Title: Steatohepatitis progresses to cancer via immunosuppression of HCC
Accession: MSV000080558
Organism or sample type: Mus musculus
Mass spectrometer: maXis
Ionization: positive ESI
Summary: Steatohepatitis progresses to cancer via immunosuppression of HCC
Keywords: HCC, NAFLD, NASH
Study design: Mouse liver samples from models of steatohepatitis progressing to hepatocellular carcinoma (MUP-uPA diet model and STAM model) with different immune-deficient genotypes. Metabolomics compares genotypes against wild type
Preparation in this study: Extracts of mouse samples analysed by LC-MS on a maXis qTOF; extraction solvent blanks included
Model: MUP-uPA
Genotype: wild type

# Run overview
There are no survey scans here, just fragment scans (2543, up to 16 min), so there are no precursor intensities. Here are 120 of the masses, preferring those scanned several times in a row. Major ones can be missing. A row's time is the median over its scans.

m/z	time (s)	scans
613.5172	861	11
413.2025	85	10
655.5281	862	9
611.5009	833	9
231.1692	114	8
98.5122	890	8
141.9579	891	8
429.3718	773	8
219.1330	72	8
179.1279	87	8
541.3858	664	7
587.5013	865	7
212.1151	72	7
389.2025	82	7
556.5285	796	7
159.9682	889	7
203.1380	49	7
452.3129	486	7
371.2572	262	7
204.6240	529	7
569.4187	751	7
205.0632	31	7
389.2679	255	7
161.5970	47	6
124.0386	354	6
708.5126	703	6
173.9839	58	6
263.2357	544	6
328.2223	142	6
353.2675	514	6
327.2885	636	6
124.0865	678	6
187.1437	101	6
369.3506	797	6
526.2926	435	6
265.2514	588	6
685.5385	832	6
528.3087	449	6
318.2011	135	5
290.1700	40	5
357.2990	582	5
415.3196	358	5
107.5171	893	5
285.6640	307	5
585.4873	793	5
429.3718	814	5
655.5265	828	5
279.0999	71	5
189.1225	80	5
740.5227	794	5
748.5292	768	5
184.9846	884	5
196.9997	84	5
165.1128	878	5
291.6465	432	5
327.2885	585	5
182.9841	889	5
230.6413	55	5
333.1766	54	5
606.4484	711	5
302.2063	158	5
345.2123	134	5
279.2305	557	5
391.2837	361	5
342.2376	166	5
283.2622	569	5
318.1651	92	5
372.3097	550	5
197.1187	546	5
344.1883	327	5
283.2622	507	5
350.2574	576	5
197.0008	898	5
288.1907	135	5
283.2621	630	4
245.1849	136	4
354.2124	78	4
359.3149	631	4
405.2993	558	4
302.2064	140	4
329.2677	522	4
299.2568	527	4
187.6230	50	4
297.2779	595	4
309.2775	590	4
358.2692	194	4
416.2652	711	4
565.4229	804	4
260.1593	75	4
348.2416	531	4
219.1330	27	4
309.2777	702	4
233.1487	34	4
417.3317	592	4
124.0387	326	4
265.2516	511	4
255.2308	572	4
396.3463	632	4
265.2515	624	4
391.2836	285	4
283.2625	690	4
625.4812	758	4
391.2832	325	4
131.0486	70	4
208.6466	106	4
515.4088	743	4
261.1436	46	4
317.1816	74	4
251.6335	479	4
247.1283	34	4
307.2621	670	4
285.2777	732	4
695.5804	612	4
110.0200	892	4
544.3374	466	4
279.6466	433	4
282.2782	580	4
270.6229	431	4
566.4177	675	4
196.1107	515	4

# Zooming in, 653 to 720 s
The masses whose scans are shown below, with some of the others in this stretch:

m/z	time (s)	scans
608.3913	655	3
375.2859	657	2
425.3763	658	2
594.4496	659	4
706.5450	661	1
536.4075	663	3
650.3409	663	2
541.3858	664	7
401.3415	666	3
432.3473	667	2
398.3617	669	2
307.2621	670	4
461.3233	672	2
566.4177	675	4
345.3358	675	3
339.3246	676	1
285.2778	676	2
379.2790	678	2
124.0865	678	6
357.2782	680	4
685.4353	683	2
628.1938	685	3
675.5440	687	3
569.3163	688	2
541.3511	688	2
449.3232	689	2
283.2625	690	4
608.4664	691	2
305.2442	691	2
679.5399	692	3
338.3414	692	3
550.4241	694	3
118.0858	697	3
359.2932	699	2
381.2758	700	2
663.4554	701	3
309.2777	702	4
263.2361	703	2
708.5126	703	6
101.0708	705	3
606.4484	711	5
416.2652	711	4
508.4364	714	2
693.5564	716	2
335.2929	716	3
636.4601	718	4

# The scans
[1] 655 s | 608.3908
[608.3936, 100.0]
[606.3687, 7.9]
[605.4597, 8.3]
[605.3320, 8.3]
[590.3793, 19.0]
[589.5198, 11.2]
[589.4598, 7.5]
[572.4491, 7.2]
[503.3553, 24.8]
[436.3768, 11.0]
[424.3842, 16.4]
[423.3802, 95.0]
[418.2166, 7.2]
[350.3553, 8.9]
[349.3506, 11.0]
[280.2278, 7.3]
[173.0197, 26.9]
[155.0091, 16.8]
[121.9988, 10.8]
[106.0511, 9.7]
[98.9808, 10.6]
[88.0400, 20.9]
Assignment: Tentatively the lipid LPS 24:1 (C30H58NO9P, [M+H]+). Estimated probability 0.70.
Annotated peaks:
88.0400: C3H6NO2+
121.9988: C2H5NO3P+
155.0091: C3H8O5P+
173.0197: C3H10O6P+
280.2278: C17H30NO2+
418.2166: C16H37NO9P+
423.3802: C27H51O3+
436.3768: C27H50NO3+
590.3793: C30H57NO8P+ (H2O lost)
608.3936: C30H59NO9P+ (precursor)

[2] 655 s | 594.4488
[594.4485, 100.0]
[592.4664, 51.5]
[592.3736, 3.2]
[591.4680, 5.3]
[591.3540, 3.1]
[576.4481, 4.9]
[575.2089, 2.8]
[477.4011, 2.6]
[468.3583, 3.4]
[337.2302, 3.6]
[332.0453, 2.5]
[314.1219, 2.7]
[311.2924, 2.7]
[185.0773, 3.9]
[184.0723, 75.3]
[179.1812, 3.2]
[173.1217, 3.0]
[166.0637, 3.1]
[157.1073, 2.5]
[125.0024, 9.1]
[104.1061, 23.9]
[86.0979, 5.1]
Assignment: [M+H]+ of LPC 23:0, C31H64NO7P (rule-based lipid annotation). The spectrum gives chain length, not branching or attachment site.
Annotated peaks:
104.1061: C5H14NO+
166.0637: C12H8N+
184.0723: C5H15NO4P+
594.4485: C31H65NO7P+ (precursor)

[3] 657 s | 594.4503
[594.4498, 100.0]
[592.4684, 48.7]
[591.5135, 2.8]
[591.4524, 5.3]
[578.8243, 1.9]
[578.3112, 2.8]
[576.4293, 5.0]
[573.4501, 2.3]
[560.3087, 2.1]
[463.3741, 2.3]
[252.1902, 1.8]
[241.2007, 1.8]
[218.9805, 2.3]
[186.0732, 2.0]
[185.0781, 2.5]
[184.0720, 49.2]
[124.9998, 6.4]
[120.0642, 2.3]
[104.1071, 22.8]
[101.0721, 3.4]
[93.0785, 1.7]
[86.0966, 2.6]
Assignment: [M+H]+ of LPC 23:0, C31H64NO7P (rule-based lipid annotation). The spectrum gives chain length, not branching or attachment site.
Annotated peaks:
86.0966: C5H12N+
104.1071: C5H14NO+
120.0642: C4H10NO3+
124.9998: C2H6O4P+
184.0720: C5H15NO4P+
463.3741: C29H51O4+
594.4498: C31H65NO7P+ (precursor)

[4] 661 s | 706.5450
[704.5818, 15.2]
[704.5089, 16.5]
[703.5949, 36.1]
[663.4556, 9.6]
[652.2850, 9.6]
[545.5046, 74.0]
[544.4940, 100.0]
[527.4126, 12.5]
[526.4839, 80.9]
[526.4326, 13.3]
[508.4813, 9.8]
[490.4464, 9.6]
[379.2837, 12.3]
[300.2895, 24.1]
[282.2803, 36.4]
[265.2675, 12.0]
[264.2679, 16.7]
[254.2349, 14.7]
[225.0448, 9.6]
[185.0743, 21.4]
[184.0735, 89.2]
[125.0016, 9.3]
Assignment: Mass differences fit C6H10O5 to 544.4940, C6H12O6 to 526.4839.

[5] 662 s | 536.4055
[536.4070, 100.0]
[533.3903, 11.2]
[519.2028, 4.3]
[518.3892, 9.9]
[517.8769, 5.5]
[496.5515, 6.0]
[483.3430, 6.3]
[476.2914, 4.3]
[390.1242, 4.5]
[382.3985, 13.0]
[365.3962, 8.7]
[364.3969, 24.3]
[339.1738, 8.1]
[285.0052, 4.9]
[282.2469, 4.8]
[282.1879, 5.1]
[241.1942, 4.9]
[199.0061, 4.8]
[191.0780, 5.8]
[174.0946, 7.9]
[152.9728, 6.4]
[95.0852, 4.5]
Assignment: Small ions: 95.0852 C7H11+.

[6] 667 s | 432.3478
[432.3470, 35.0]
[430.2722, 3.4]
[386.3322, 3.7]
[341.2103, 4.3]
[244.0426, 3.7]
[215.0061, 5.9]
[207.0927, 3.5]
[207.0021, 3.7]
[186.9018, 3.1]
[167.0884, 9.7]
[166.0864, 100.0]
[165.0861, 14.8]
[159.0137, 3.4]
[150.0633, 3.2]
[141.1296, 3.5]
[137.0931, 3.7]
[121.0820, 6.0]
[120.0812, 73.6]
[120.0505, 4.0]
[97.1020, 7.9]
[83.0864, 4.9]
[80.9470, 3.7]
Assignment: N-Stearoyl phenylalanine, CCCCCCCCCCCCCCCCCC(=O)NC(Cc1ccccc1)C(=O)O or a close isomer (C27H45NO3, [M+H]+). Estimated probability 0.93.
Annotated peaks:
83.0864: C6H11+
97.1020: C7H13+
120.0812: C8H10N+
166.0864: C9H12NO2+
432.3470: C27H46NO3+ (precursor)

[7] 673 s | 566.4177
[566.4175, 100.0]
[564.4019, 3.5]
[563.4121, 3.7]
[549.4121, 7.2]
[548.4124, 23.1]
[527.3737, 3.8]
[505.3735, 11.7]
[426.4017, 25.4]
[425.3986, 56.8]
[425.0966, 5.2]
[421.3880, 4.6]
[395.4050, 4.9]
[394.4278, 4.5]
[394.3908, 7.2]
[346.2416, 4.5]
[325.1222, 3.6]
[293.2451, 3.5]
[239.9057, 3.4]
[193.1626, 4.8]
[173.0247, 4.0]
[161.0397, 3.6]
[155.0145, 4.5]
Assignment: [M+H]+ of LPE 24:0, C29H60NO7P (rule-based lipid annotation).
Annotated peaks:
293.2451: C19H33O2+
425.3986: C27H53O3+
566.4175: C29H61NO7P+ (precursor)

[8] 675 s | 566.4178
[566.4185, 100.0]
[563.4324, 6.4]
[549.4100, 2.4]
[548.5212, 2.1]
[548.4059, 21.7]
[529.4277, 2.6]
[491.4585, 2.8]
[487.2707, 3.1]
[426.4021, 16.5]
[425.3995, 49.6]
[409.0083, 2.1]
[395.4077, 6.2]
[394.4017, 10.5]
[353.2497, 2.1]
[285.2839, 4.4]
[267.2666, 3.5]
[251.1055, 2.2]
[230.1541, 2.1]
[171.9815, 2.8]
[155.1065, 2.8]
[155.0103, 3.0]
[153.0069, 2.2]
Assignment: LPE 24:0, C29H60NO7P, [M+H]+; lysophosphatidylethanolamine by its class-specific fragments.
Annotated peaks:
155.0103: C3H8O5P+
155.1065: C9H15O2+
230.1541: C15H20NO+
267.2666: C18H35O+
394.4017: C26H52NO+
425.3995: C27H53O3+
548.4059: C29H59NO6P+ (H2O lost)
566.4185: C29H61NO7P+ (precursor)

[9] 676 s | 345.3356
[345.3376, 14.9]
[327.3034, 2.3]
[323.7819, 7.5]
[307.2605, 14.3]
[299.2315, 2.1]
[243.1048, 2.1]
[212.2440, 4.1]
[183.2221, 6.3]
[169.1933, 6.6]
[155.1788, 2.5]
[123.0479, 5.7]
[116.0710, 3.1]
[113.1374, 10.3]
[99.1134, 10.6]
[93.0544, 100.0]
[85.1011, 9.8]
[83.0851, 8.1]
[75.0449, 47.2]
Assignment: [M+H]+ of MG O-18:0, C21H44O3. Estimated probability 0.93.
Annotated peaks:
75.0449: C3H7O2+
83.0851: C6H11+
85.1011: C6H13+
93.0544: C3H9O3+
169.1933: C12H25+
345.3376: C21H45O3+ (precursor)

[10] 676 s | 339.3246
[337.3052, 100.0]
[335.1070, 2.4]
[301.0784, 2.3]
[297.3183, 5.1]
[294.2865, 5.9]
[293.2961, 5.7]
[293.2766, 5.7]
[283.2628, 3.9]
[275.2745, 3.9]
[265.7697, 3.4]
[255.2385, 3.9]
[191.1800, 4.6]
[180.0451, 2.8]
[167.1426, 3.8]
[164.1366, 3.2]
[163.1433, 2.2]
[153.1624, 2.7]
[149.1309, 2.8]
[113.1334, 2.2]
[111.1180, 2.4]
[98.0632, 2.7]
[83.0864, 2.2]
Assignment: Ion formula probably C22H43O2+. A better scan would help confirm this. Much of the strong signal is not assigned to this ion.

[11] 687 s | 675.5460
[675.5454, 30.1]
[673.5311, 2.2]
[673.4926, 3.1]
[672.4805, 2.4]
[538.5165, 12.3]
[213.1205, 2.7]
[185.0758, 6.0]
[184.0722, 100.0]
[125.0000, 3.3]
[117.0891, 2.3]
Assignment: Ion C37H76N2O6P+, likely [M+H]+ of C37H75N2O6P; structure open. Estimated probability 0.91.
Annotated peaks:
184.0722: C5H15NO4P+
538.5165: C34H68NO3+
675.5454: C37H76N2O6P+ (precursor)

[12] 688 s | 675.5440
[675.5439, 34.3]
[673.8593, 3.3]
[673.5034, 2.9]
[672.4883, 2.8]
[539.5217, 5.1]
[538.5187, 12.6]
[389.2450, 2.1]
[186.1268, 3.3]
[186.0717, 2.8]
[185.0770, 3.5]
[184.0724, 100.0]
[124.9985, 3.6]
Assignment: sphingomyelin; SM 32:1;O2; C37H75N2O6P; [M+H]+. Only the total of carbons and double bonds is known.
Annotated peaks:
184.0724: C5H15NO4P+
538.5187: C34H68NO3+
675.5439: C37H76N2O6P+ (precursor)

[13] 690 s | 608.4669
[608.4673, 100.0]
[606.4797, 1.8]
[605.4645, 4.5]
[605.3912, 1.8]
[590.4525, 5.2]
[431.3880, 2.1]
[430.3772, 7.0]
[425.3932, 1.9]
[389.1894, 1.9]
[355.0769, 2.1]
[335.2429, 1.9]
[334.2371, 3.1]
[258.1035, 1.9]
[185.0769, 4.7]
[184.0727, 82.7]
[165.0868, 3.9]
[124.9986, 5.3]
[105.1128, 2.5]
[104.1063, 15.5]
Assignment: Lipid: LPC 24:0 (C32H66NO7P, [M+H]+). The spectrum gives chain length, not branching or attachment site.
Annotated peaks:
104.1063: C5H14NO+
124.9986: C2H6O4P+
184.0727: C5H15NO4P+
590.4525: C32H65NO6P+ (H2O lost)
608.4673: C32H67NO7P+ (precursor)

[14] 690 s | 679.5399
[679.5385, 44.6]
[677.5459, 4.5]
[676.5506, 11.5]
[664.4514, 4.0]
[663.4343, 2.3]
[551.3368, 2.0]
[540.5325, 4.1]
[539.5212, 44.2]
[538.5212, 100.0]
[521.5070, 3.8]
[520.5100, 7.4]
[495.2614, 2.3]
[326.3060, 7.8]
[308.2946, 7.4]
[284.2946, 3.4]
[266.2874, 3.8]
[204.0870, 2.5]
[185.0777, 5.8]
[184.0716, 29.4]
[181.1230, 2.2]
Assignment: The ion is C36H76N2O7P+. Estimated probability 0.98.
Annotated peaks:
184.0716: C5H15NO4P+
308.2946: C20H38NO+
326.3060: C20H40NO2+
520.5100: C34H66NO2+
540.5325: C34H70NO3+
679.5385: C36H76N2O7P+ (precursor)

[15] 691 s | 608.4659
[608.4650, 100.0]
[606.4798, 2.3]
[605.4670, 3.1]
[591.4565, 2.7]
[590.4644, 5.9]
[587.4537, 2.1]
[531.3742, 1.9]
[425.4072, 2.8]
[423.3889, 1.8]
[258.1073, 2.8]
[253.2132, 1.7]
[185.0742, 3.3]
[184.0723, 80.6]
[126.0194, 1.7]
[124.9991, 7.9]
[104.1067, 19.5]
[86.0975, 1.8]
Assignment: LPC 24:0, C32H66NO7P, [M+H]+; lysophosphatidylcholine by its class-specific fragments. The spectrum gives chain length, not branching or attachment site.
Annotated peaks:
104.1067: C5H14NO+
124.9991: C2H6O4P+
184.0723: C5H15NO4P+
608.4650: C32H67NO7P+ (precursor)

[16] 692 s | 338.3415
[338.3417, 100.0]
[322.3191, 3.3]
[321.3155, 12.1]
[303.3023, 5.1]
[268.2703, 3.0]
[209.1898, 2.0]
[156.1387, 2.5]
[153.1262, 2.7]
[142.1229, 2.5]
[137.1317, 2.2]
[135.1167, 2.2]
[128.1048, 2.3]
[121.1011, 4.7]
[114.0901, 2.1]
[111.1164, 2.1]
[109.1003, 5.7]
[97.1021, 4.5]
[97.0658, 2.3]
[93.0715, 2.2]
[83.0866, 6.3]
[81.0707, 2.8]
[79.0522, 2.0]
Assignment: [M+H]+ of FA 22:1 amide, C22H43NO; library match, given at the level the spectrum supports. The chain is known only by its carbons and double bonds.
Annotated peaks:
81.0707: C6H9+
83.0866: C6H11+
97.0658: C6H9O+
97.1021: C7H13+
109.1003: C8H13+
111.1164: C8H15+
114.0901: C6H12NO+
121.1011: C9H13+
135.1167: C10H15+
137.1317: C10H17+
142.1229: C8H16NO+
153.1262: C10H17O+
156.1387: C9H18NO+
303.3023: C22H39+ (H2O + NH3 lost)
321.3155: C22H41O+ (NH3 lost)
338.3417: C22H44NO+ (precursor)

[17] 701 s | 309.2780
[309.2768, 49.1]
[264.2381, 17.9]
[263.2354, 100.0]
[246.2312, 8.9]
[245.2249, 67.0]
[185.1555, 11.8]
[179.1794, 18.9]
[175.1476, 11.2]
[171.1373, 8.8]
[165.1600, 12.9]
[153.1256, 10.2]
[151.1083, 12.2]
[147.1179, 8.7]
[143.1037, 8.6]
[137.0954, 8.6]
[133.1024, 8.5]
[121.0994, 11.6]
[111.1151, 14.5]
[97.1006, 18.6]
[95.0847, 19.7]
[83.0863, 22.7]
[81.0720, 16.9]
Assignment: Ion C20H37O2+, likely [M+H]+ of C20H36O2; structure open. Estimated probability 0.94. Class: Fatty Acyls.
Annotated peaks:
83.0863: C6H11+
95.0847: C7H11+
97.1006: C7H13+
111.1151: C8H15+
121.0994: C9H13+
137.0954: C9H13O+
153.1256: C10H17O+
171.1373: C10H19O2+
179.1794: C13H23+
245.2249: C18H29+
263.2354: C18H31O+ (C2H6O lost)
309.2768: C20H37O2+ (precursor)

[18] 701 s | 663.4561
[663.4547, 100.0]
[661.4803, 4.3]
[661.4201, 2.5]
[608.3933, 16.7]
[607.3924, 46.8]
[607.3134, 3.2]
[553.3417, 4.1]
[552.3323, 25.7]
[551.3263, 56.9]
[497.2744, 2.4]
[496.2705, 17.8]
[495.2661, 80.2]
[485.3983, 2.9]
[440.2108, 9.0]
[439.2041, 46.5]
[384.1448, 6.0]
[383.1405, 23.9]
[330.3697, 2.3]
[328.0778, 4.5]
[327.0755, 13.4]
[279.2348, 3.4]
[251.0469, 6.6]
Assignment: [M+H]+, C42H63O4P, c1(C(C)(C)C)ccc(OP(=O)(Oc2ccc(C(C)(C)C)cc2C(C)(C)C)Oc2ccc(C(C)(C)C)cc2C(C)(C)C)c(C(C)(C)C)c1, Tris(2,4-di-tert-butylphenyl)phosphate [level 2].
Annotated peaks:
327.0755: C18H16O4P+
383.1405: C22H24O4P+
439.2041: C26H32O4P+
495.2661: C30H40O4P+
551.3263: C34H48O4P+
607.3924: C38H56O4P+ (C4H8 lost)
663.4547: C42H64O4P+ (precursor)

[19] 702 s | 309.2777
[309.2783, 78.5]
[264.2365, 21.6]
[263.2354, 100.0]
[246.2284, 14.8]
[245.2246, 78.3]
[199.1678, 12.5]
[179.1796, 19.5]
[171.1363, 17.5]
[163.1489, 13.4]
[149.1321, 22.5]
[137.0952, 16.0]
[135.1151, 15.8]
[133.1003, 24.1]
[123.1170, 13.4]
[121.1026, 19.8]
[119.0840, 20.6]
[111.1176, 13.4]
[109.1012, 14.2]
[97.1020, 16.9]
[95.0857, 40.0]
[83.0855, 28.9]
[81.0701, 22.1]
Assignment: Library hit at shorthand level: FA 18:2 ethyl ester | C20H36O2 | [M+H]+.
Annotated peaks:
81.0701: C6H9+
83.0855: C6H11+
95.0857: C7H11+
97.1020: C7H13+
109.1012: C8H13+
111.1176: C8H15+
119.0840: C9H11+
123.1170: C9H15+
133.1003: C10H13+
135.1151: C10H15+
137.0952: C9H13O+
149.1321: C11H17+
163.1489: C12H19+
179.1796: C13H23+
199.1678: C12H23O2+
245.2246: C18H29+
263.2354: C18H31O+ (C2H6O lost)
309.2783: C20H37O2+ (precursor)

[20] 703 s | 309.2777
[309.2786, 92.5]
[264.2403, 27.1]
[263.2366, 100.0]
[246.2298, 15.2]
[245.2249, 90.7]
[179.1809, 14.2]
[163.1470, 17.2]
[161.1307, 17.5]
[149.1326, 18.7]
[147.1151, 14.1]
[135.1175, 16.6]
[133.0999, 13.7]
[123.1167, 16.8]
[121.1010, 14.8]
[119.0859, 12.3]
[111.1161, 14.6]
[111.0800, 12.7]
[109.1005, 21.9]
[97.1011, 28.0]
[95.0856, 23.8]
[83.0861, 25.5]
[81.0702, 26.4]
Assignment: [M+H]+ of FA 18:2 ethyl ester, C20H36O2; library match, given at the level the spectrum supports. The chain is known only by its carbons and double bonds. Compound class: fatty acid ester.
Annotated peaks:
81.0702: C6H9+
83.0861: C6H11+
95.0856: C7H11+
97.1011: C7H13+
109.1005: C8H13+
111.0800: C7H11O+
111.1161: C8H15+
119.0859: C9H11+
121.1010: C9H13+
123.1167: C9H15+
133.0999: C10H13+
135.1175: C10H15+
147.1151: C11H15+
149.1326: C11H17+
161.1307: C12H17+
163.1470: C12H19+
245.2249: C18H29+
263.2366: C18H31O+ (C2H6O lost)
309.2786: C20H37O2+ (precursor)

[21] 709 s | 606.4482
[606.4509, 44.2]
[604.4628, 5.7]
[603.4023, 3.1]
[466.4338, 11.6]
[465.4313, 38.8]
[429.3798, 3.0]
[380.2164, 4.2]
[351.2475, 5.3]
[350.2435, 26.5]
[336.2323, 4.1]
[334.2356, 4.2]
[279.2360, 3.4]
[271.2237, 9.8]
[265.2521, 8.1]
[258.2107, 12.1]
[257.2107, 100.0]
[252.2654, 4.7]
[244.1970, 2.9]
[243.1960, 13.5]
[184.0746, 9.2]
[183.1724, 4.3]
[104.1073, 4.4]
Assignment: The ion is C32H65NO7P+. Estimated probability 0.99. Class: Glycerophospholipids.
Annotated peaks:
104.1073: C5H14NO+
183.1724: C12H23O+
243.1960: C14H27O3+
252.2654: C17H34N+
257.2107: C15H29O3+
265.2521: C18H33O+
271.2237: C16H31O3+
350.2435: C17H37NO4P+
380.2164: C17H35NO6P+
465.4313: C30H57O3+
606.4509: C32H65NO7P+ (precursor)

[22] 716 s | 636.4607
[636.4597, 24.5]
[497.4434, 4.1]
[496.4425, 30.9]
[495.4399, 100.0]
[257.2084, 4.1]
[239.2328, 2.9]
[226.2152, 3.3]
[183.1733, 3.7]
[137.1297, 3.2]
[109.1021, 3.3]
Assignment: [M+H]+ of PE 28:0, C33H66NO8P (rule-based lipid annotation). Sum composition; the individual chains are not resolved.
Annotated peaks:
257.2084: C15H29O3+
495.4399: C31H59O4+
636.4597: C33H67NO8P+ (precursor)

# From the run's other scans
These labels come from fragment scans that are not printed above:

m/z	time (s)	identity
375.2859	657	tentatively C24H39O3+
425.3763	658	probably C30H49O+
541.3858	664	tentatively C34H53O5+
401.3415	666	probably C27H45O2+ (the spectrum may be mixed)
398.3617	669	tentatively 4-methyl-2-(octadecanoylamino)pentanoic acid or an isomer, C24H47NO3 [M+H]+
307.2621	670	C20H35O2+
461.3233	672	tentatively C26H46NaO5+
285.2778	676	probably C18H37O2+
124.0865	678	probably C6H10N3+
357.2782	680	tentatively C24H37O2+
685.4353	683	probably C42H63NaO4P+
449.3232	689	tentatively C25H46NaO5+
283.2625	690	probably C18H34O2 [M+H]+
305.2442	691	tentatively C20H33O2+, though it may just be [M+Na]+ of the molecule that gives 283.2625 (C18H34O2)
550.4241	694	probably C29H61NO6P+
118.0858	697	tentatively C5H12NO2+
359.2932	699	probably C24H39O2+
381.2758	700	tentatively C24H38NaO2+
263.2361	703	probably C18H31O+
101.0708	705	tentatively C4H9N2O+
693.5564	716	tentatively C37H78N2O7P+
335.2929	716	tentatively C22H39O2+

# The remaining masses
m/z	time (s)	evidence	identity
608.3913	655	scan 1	tentatively LPS 24:1, C30H58NO9P [M+H]+
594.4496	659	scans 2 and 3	LPC 23:0, C31H64NO7P [M+H]+
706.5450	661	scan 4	not assigned
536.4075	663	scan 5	not assigned
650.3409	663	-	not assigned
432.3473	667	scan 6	N-Stearoyl phenylalanine or an isomer, C27H45NO3 [M+H]+
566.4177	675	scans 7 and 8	LPE 24:0, C29H60NO7P [M+H]+
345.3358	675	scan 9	MG O-18:0, C21H44O3 [M+H]+
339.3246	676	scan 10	tentatively C22H43O2+ (the spectrum may be mixed)
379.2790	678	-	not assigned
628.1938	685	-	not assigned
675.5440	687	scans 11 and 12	SM 32:1;O2, C37H75N2O6P [M+H]+
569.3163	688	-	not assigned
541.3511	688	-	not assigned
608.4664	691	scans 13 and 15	LPC 24:0, C32H66NO7P [M+H]+
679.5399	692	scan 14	C36H76N2O7P+
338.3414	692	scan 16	putatively FA 22:1 amide, C22H43NO [M+H]+, usually a lab contaminant
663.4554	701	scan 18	putatively Tris(2,4-di-tert-butylphenyl)phosphate, C42H63O4P [M+H]+, usually a lab contaminant
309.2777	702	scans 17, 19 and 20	putatively FA 18:2 ethyl ester, C20H36O2 [M+H]+
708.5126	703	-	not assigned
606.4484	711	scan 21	C32H65NO7P+
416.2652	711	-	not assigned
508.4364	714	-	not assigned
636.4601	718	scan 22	PE 28:0, C33H66NO8P [M+H]+